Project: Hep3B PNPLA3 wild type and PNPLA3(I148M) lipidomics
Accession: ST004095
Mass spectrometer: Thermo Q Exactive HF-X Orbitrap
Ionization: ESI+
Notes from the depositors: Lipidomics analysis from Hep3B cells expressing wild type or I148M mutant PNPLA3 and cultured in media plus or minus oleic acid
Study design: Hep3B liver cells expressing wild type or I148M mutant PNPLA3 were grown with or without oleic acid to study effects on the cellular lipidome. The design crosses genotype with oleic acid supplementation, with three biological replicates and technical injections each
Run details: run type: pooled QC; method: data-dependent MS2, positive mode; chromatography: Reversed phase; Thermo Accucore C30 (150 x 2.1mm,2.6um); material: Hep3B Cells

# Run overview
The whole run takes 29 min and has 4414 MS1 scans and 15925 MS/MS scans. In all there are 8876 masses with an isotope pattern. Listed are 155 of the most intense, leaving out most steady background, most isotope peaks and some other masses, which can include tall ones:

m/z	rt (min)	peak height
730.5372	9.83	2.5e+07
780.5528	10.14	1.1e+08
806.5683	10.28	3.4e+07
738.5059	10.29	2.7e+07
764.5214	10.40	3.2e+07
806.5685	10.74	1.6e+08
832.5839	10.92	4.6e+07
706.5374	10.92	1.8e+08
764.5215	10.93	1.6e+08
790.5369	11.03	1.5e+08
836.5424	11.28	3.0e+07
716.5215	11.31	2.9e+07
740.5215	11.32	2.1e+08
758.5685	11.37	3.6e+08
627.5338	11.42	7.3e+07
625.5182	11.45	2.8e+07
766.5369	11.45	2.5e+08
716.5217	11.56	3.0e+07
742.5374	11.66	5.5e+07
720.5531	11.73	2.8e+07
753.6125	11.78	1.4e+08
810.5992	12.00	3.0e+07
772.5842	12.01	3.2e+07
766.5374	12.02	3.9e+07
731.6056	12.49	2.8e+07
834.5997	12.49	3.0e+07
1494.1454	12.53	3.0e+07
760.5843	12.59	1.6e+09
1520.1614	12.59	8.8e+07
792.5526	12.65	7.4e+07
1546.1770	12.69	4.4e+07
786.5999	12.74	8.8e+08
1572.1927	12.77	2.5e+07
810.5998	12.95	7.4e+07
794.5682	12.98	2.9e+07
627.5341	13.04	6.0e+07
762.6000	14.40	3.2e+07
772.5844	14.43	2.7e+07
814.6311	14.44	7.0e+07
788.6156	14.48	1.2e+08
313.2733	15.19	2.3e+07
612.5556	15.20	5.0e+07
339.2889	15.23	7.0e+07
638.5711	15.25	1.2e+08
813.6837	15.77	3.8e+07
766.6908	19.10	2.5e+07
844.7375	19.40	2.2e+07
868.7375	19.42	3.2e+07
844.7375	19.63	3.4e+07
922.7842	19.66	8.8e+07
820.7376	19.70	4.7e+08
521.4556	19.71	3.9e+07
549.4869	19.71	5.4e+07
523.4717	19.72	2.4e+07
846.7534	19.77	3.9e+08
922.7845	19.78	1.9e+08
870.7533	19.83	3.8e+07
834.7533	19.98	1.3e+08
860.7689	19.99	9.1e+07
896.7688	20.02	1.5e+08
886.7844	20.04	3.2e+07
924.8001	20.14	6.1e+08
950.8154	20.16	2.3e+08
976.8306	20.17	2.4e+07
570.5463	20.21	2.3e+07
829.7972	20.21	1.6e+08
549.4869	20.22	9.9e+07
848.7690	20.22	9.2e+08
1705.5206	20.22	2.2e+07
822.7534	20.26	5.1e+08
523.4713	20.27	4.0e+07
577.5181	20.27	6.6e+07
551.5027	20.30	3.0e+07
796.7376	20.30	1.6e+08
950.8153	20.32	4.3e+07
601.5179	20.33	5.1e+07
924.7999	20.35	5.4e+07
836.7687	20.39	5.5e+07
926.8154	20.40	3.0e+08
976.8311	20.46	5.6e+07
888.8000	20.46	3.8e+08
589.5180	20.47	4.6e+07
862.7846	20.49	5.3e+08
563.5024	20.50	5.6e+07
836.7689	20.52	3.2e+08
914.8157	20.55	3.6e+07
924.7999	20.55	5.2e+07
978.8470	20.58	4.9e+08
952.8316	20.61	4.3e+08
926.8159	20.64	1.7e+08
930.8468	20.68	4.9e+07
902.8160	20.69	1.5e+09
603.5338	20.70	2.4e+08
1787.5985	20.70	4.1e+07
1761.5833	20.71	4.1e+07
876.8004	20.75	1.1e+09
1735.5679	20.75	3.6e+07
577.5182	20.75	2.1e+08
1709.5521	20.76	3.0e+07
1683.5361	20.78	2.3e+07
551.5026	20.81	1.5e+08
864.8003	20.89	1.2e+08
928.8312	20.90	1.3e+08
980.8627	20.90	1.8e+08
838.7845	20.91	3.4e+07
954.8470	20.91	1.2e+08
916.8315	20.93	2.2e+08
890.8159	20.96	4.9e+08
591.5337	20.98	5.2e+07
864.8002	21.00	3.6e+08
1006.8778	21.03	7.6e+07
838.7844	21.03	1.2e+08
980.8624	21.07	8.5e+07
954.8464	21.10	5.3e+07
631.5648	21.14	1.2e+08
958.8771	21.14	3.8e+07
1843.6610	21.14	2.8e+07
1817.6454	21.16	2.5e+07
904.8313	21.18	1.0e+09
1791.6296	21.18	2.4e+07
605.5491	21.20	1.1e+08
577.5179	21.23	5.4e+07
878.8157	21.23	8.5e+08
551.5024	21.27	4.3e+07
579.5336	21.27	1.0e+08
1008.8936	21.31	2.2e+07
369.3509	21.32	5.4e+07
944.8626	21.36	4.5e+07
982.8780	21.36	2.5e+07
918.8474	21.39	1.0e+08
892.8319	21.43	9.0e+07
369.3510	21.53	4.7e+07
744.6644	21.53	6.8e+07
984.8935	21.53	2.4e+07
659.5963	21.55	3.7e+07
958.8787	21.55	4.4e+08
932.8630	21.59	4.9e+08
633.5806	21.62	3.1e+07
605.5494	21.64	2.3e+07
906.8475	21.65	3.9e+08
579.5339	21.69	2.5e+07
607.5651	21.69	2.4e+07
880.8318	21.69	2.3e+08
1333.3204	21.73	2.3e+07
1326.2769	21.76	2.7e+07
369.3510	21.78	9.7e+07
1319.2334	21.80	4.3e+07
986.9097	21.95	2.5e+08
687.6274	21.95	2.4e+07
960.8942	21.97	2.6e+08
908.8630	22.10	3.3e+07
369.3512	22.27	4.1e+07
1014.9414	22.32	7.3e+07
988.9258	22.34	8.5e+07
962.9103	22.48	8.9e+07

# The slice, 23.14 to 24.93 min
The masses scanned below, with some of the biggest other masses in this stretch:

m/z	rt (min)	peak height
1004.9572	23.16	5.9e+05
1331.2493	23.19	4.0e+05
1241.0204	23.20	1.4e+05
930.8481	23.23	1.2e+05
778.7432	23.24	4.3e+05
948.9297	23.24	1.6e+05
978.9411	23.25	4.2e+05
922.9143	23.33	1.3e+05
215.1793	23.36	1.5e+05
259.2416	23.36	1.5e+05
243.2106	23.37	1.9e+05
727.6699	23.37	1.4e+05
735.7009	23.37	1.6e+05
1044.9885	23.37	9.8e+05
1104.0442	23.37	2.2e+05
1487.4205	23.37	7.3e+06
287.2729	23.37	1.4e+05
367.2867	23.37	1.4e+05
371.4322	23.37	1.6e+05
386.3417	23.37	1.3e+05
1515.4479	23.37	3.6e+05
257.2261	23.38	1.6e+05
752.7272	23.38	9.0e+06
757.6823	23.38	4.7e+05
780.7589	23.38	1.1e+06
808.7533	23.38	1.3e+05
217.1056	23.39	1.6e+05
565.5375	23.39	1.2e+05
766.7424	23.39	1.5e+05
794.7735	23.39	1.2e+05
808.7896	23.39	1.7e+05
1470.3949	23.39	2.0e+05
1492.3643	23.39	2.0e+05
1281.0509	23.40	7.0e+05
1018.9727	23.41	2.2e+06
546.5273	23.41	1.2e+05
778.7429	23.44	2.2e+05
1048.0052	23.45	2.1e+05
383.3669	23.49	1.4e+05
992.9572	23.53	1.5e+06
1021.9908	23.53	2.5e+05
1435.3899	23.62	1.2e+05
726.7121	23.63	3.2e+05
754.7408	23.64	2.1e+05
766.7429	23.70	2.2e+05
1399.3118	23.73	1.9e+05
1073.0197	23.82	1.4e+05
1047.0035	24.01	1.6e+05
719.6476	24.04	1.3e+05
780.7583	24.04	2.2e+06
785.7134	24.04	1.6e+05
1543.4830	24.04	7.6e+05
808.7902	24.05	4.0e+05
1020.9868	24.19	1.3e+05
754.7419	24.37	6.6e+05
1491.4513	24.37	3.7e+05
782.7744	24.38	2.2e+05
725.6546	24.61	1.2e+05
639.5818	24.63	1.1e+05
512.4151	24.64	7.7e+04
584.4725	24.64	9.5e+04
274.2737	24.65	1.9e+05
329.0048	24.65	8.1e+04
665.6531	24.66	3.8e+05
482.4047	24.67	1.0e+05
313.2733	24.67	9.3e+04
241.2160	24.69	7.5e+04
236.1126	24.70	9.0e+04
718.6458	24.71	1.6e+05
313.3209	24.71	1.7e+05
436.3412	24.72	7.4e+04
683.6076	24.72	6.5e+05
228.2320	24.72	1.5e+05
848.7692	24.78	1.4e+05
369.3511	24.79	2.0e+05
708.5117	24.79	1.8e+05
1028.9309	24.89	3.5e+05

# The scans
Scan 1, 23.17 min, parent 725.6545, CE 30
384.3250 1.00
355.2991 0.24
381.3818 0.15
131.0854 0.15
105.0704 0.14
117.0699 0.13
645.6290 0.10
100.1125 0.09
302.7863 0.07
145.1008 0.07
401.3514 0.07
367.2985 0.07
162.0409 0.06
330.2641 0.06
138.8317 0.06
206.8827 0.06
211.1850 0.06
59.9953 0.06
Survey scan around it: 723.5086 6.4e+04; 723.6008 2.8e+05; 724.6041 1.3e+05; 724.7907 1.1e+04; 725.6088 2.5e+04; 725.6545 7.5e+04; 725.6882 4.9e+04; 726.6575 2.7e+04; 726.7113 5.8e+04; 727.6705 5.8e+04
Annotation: Formula: undetermined. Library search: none.

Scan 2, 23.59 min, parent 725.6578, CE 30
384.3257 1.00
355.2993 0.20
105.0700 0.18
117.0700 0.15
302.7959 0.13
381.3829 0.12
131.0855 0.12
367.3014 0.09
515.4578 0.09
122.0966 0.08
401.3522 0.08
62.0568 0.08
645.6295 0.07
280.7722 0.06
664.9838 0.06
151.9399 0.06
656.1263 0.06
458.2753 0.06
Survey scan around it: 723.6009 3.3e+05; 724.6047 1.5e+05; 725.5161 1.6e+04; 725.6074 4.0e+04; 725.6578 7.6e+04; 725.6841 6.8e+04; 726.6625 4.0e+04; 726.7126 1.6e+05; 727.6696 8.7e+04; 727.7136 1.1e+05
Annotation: Formula: undetermined. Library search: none. The spectrum may be mixed.

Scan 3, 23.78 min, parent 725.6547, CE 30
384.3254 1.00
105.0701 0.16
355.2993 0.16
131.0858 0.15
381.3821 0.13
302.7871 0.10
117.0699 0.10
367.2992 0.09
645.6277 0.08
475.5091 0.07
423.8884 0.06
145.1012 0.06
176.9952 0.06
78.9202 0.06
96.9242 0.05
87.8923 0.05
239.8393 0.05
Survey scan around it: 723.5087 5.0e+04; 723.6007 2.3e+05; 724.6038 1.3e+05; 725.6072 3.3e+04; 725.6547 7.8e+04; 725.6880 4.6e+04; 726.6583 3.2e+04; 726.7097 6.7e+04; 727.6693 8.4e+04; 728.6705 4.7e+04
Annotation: Formula: undetermined. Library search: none. The spectrum may be mixed.

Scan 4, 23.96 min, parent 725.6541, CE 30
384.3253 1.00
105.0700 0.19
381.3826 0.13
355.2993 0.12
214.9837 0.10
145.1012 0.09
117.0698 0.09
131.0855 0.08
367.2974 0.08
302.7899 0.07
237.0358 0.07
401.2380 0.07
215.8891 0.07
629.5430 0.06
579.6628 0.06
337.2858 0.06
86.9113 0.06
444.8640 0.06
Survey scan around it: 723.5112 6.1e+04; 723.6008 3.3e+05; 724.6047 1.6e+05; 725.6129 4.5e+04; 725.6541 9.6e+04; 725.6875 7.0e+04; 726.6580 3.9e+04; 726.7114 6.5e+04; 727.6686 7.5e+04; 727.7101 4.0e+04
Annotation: Formula: undetermined. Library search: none. The spectrum may be mixed.

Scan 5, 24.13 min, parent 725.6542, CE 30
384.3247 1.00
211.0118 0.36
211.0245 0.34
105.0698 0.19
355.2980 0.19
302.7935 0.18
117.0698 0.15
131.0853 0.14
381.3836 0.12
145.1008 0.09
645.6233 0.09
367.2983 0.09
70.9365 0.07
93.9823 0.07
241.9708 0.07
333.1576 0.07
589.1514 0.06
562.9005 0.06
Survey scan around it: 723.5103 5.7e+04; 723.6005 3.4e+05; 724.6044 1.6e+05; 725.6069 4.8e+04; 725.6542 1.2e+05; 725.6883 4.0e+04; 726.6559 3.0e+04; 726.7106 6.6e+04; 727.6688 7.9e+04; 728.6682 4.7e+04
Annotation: Formula: undetermined. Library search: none.

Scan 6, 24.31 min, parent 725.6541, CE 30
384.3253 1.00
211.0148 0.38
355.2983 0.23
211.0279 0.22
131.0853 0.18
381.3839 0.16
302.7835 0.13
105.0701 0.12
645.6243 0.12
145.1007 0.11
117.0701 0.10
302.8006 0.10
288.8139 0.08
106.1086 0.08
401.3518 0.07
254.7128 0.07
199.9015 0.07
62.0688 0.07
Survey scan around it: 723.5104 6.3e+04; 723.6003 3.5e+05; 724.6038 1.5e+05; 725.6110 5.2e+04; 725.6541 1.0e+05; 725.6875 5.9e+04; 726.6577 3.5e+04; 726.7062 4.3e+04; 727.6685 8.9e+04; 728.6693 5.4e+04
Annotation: Formula: undetermined. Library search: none. The spectrum may be mixed.

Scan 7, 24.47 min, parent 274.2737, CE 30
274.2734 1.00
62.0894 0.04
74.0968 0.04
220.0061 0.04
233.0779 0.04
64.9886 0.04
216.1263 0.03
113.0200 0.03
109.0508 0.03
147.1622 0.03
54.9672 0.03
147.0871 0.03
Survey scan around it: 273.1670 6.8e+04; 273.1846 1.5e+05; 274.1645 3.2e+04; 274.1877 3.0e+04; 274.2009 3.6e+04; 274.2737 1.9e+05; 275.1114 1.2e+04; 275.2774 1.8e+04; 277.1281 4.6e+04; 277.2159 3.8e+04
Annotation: Ion formula probably C16H36NO2+.

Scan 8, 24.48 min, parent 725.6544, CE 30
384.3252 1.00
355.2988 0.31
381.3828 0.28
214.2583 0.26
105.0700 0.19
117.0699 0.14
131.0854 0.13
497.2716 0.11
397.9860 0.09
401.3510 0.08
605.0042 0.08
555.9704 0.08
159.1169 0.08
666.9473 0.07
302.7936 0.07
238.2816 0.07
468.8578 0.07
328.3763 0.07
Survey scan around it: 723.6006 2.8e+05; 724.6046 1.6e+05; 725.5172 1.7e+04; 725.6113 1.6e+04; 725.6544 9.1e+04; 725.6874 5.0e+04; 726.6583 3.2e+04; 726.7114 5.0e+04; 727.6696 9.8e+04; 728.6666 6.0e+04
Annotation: Formula: undetermined. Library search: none.

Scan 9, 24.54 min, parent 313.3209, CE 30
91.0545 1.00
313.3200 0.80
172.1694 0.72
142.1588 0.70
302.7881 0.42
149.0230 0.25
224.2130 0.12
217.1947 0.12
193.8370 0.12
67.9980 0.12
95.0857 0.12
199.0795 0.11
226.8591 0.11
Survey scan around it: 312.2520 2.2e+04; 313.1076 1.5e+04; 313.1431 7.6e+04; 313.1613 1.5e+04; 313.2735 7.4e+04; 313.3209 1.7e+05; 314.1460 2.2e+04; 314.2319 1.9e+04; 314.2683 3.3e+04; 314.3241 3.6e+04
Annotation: Formula: undetermined. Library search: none. The spectrum may be mixed.

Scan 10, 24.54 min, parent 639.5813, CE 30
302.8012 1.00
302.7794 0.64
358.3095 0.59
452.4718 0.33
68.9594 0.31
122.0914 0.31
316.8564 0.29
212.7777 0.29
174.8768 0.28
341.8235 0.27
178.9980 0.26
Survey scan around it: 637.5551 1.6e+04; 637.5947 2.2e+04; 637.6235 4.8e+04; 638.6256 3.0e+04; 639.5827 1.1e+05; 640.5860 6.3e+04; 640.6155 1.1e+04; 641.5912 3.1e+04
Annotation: Likely inorganic or metal-containing ion. (p = 0.65)

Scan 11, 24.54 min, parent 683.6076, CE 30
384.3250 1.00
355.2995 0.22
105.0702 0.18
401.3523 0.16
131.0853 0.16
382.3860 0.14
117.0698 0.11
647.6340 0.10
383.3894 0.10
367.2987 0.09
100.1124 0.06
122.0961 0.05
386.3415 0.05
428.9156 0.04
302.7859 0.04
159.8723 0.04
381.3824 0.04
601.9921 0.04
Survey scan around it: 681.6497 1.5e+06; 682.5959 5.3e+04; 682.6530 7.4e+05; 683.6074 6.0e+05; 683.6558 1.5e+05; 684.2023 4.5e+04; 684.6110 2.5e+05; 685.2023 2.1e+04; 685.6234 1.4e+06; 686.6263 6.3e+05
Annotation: Neutral losses: HCl to 647.6340. Tentative formulas, best first: C42H84O4P+, score 0.11. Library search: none.

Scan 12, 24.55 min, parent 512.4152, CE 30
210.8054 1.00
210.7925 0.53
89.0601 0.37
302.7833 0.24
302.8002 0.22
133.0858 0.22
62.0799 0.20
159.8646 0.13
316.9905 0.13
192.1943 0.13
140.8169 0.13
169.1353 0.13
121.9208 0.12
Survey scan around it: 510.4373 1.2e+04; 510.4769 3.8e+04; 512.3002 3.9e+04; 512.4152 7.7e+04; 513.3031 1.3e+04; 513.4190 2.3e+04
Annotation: Formula: undetermined. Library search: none.

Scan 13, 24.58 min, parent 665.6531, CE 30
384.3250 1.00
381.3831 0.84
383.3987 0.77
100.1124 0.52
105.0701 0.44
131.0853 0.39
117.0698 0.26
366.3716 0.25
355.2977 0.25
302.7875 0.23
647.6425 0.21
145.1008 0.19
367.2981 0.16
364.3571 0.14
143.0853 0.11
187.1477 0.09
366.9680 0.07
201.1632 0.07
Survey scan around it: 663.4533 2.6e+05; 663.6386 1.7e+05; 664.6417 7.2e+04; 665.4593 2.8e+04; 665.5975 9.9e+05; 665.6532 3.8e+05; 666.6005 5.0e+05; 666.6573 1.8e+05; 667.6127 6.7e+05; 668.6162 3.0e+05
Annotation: C42H85N2O3+; most likely C42H84N2O3 as [M+H]+. No structure assigned. The spectrum may be mixed.

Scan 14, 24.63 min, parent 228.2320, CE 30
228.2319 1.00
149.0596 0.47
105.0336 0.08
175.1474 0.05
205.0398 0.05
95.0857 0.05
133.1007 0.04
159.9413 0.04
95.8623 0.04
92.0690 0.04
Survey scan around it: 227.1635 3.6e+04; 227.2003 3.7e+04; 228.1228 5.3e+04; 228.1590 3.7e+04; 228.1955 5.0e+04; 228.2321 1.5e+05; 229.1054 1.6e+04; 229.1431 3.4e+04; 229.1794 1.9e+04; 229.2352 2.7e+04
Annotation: Ion formula probably C14H30NO+. The call may need more than this one scan.

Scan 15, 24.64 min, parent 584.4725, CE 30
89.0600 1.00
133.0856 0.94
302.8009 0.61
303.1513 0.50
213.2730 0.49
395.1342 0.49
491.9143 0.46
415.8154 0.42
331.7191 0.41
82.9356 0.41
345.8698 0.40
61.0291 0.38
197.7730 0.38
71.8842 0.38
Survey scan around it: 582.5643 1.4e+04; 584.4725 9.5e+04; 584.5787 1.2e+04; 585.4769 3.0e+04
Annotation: C30H66NO9+; most likely C30H62O9 as [M+NH4]+. No structure assigned. Much of the strong signal is not assigned to this ion.

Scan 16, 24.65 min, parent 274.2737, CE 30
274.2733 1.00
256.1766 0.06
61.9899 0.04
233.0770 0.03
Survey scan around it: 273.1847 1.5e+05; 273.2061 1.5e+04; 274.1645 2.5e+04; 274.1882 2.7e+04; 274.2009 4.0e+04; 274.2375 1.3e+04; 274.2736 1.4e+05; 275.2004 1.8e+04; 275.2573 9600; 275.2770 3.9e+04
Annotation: Ion formula probably C16H36NO2+. A better scan would help confirm this.

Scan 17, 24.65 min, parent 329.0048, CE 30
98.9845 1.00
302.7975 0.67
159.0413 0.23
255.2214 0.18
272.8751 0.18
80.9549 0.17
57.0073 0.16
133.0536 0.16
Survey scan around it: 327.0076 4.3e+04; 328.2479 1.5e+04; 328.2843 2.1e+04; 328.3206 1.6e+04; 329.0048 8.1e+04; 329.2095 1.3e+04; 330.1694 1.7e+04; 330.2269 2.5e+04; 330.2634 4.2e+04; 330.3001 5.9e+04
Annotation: Likely inorganic or metal-containing ion. (p = 0.65)

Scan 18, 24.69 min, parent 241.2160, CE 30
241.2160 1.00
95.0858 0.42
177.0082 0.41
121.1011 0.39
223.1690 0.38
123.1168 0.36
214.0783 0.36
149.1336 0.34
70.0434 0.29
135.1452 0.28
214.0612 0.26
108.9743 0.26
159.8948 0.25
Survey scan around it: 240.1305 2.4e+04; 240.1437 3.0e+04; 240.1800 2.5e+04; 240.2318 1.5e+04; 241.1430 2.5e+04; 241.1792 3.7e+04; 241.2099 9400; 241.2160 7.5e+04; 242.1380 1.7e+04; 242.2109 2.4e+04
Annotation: Ion formula probably C15H29O2+. The spectrum may be mixed.

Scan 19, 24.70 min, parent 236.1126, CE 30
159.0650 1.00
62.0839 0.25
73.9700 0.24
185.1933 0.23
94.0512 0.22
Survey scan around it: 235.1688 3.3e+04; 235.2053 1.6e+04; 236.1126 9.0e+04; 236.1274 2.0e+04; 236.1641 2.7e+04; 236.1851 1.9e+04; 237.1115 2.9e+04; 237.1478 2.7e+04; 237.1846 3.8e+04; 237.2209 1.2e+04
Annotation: Ion formula probably C9H18NO6+. (p = 0.68).
Assigned peaks:
  159.0650 C7H11O4+ (C2H7NO2 lost)
Possible structures for C9H14O6 [M+NH4]+ (probability):
  triacetin, CC(=O)OCC(COC(C)=O)OC(C)=O 0.26
  other 0.74

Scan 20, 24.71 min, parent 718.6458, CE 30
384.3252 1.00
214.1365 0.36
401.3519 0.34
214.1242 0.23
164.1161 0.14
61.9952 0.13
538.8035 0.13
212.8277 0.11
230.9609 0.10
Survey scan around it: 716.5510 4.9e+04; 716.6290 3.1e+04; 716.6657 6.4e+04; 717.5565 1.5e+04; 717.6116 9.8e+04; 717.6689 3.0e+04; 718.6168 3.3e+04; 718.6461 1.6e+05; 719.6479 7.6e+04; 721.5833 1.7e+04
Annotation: Tentative formulas, best first: C42H89NO5P+, score 0.23. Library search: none.

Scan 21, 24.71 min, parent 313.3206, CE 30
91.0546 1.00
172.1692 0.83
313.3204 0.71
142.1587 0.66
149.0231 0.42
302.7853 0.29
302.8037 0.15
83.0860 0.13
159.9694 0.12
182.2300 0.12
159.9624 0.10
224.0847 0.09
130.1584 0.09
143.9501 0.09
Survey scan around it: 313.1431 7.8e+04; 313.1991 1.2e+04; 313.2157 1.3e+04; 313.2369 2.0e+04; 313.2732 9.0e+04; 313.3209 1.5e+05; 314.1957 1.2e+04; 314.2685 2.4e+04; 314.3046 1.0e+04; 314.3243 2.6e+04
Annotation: C19H41N2O+; most likely C19H40N2O as [M+H]+. No structure assigned. (p = 0.84) Class: Carboxylic acids and derivatives. The spectrum may be mixed.
Assigned peaks:
  313.3204 precursor
  172.1692 C10H22NO+
  142.1587 C9H20N+
  130.1584 C8H20N+
  91.0546 C7H7+
  83.0860 C6H11+

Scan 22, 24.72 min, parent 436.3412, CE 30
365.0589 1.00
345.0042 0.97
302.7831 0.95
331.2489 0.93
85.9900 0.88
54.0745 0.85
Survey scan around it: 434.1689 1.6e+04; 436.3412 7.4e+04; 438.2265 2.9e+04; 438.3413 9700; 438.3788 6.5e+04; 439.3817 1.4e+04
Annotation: Composition C26H46NO4+; not identified further. Another ion of the same compound would help confirm this. Much of the strong signal is not assigned to this ion.

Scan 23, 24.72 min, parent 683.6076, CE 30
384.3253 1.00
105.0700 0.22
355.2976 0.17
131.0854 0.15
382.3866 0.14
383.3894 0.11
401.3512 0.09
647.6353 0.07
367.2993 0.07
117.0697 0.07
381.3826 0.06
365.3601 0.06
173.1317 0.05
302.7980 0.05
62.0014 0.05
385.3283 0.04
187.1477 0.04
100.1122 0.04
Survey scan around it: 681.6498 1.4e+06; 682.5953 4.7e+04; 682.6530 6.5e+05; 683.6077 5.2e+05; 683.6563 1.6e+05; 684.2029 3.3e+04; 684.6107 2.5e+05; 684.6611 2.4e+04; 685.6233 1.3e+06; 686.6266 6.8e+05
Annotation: Tentative formulas, best first: C42H84O4P+, score 0.12. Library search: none.

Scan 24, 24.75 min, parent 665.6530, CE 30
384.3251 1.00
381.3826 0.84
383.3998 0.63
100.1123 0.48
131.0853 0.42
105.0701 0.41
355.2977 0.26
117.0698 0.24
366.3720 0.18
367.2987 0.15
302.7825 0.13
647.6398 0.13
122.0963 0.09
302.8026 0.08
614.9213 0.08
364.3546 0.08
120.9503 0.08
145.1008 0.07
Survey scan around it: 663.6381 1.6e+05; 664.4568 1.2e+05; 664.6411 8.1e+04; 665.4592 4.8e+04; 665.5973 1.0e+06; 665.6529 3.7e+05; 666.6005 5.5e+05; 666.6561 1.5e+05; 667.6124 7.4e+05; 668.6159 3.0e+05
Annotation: Ion formula probably C42H85N2O3+. The spectrum may be mixed.

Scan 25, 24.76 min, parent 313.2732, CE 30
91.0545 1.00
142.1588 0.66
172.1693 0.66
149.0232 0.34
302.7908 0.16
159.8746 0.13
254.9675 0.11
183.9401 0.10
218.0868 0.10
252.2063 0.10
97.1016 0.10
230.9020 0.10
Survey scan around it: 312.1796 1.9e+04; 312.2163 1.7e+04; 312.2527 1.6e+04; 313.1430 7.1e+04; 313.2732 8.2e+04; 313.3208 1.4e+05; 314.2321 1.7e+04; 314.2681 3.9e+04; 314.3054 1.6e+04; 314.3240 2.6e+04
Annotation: Formula: undetermined. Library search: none. The spectrum may be mixed.

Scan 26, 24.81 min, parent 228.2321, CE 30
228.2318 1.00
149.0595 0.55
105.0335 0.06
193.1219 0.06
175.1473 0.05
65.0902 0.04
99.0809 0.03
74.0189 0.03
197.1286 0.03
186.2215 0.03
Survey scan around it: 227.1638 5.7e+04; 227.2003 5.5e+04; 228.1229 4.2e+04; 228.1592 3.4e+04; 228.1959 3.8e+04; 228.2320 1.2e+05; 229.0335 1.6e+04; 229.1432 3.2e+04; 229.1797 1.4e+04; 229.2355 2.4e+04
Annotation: Formula: undetermined. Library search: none.

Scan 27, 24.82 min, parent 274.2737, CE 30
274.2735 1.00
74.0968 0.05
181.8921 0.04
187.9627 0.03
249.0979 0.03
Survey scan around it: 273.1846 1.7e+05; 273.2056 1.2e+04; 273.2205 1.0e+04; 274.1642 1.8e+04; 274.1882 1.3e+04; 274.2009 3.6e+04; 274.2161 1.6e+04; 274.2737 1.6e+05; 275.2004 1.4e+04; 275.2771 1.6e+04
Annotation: Ion formula probably C16H36NO2+.

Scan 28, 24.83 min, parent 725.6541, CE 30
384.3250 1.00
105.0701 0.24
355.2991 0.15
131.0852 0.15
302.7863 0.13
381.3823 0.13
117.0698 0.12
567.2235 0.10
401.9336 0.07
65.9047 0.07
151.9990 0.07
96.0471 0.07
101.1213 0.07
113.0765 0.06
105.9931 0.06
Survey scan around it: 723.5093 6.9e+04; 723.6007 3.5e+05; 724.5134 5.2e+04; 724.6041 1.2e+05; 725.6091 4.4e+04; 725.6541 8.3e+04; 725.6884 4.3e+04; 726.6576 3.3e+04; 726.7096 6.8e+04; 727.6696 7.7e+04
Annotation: Formula: undetermined. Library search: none. The spectrum may be mixed.

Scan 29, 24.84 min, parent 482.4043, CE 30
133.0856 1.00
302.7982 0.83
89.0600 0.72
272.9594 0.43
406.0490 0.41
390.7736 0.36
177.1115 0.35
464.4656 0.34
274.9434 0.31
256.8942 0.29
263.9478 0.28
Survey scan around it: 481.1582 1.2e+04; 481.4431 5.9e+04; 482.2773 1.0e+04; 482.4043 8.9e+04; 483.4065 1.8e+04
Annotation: Ion formula probably C25H56NO7+. The call may need more than this one scan. Much of the strong signal is not assigned to this ion.

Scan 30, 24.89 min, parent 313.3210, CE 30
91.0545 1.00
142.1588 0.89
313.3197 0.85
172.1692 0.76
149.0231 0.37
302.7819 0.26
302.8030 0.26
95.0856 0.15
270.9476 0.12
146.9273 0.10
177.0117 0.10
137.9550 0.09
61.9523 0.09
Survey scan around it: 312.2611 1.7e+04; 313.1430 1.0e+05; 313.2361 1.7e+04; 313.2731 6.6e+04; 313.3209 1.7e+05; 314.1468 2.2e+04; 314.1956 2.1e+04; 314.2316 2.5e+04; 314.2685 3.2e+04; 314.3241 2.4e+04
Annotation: Formula: undetermined. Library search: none. The spectrum may be mixed.

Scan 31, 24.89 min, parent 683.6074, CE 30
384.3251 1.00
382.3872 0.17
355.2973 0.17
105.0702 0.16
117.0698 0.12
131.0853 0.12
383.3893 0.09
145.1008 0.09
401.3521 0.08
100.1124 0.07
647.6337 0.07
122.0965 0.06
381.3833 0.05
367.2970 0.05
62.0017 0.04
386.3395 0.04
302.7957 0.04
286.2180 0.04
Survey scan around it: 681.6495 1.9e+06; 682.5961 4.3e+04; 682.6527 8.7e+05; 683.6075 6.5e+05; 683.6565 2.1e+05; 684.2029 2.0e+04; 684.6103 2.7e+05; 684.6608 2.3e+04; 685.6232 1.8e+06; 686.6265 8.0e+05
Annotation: Formula: undetermined. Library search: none.

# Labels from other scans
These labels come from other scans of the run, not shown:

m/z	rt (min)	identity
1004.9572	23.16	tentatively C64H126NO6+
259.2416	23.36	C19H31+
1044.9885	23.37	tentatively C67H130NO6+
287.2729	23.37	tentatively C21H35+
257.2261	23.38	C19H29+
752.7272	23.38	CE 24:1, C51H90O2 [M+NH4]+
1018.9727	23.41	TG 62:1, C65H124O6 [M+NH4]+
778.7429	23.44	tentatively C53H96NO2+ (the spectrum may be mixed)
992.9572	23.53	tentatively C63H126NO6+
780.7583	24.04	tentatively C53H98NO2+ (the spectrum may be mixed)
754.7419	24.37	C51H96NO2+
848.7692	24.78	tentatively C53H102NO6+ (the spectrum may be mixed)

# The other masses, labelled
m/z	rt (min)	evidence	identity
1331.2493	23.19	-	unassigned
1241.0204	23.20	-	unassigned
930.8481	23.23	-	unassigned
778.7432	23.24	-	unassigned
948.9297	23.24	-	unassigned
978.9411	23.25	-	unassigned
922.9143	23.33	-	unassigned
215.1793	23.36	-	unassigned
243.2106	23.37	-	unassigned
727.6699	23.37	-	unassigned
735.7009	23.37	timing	probably [M+H]+ of the molecule that gives 752.7272 (CE 24:1)
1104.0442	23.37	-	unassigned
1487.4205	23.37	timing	probably [2M+NH4]+ of the molecule that gives 752.7272 (CE 24:1)
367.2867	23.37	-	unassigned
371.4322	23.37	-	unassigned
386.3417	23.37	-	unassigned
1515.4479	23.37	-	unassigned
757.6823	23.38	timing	probably [M+Na]+ of the molecule that gives 752.7272 (CE 24:1)
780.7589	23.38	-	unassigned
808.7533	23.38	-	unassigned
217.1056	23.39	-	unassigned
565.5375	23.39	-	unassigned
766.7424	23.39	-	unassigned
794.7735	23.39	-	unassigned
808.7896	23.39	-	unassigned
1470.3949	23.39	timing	probably [2M+H]+ of the molecule that gives 752.7272 (CE 24:1)
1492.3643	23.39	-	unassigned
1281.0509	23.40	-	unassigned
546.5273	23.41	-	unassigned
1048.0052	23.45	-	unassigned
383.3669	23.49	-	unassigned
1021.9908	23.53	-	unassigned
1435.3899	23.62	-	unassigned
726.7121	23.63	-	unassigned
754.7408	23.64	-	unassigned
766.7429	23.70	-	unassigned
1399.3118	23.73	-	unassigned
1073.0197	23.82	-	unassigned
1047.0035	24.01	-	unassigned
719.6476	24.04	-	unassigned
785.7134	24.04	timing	probably [M+Na]+ of the molecule that gives 780.7583 (tentatively C53H94O2)
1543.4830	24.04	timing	probably [2M+NH4]+ of the molecule that gives 780.7583 (tentatively C53H94O2)
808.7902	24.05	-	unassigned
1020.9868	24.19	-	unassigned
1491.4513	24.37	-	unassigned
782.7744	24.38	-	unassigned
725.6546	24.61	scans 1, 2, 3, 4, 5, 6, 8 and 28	unassigned
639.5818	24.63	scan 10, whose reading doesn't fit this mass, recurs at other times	unassigned (perhaps background, or a peak's tail)
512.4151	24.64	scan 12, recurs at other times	unassigned (perhaps background, or a peak's tail)
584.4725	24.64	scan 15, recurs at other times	probably C30H62O9 [M+NH4]+ (the spectrum may be mixed) (perhaps background, or a peak's tail)
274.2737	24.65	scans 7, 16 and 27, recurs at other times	tentatively C16H36NO2+ (perhaps background, or a peak's tail)
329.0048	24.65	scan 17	probably an inorganic or metal-containing ion
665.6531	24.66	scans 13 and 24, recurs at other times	probably C42H84N2O3 [M+H]+ (the spectrum may be mixed) (perhaps background, or a peak's tail)
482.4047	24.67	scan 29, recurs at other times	tentatively C25H56NO7+ (the spectrum may be mixed) (perhaps background, or a peak's tail)
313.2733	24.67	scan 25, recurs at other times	unassigned (perhaps background, or a peak's tail)
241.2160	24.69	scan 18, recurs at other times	tentatively C15H29O2+ (the spectrum may be mixed) (perhaps background, or a peak's tail)
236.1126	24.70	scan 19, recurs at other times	tentatively C9H18NO6+ (perhaps background, or a peak's tail)
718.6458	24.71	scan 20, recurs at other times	unassigned (perhaps background, or a peak's tail)
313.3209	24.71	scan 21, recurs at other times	probably C19H40N2O [M+H]+ (the spectrum may be mixed) (perhaps background, or a peak's tail)
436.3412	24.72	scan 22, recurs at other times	probably C26H46NO4+ (the spectrum may be mixed) (perhaps background, or a peak's tail)
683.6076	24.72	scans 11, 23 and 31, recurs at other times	unassigned (perhaps background, or a peak's tail)
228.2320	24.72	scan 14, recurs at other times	tentatively C14H30NO+ (perhaps background, or a peak's tail)
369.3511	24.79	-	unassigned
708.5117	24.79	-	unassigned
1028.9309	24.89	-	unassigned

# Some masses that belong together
- At 23.38 min, 5 masses probably come from one molecule, CE 24:1 (C51H90O2): 752.7272 [M+NH4]+, 735.7009 [M+H]+, 757.6823 [M+Na]+, 1470.3949 [2M+H]+ and 1487.4205 [2M+NH4]+.
- At 24.04 min, 3 masses probably come from one molecule, C53H94O2: 780.7583 [M+NH4]+, 785.7134 [M+Na]+ and 1543.4830 [2M+NH4]+.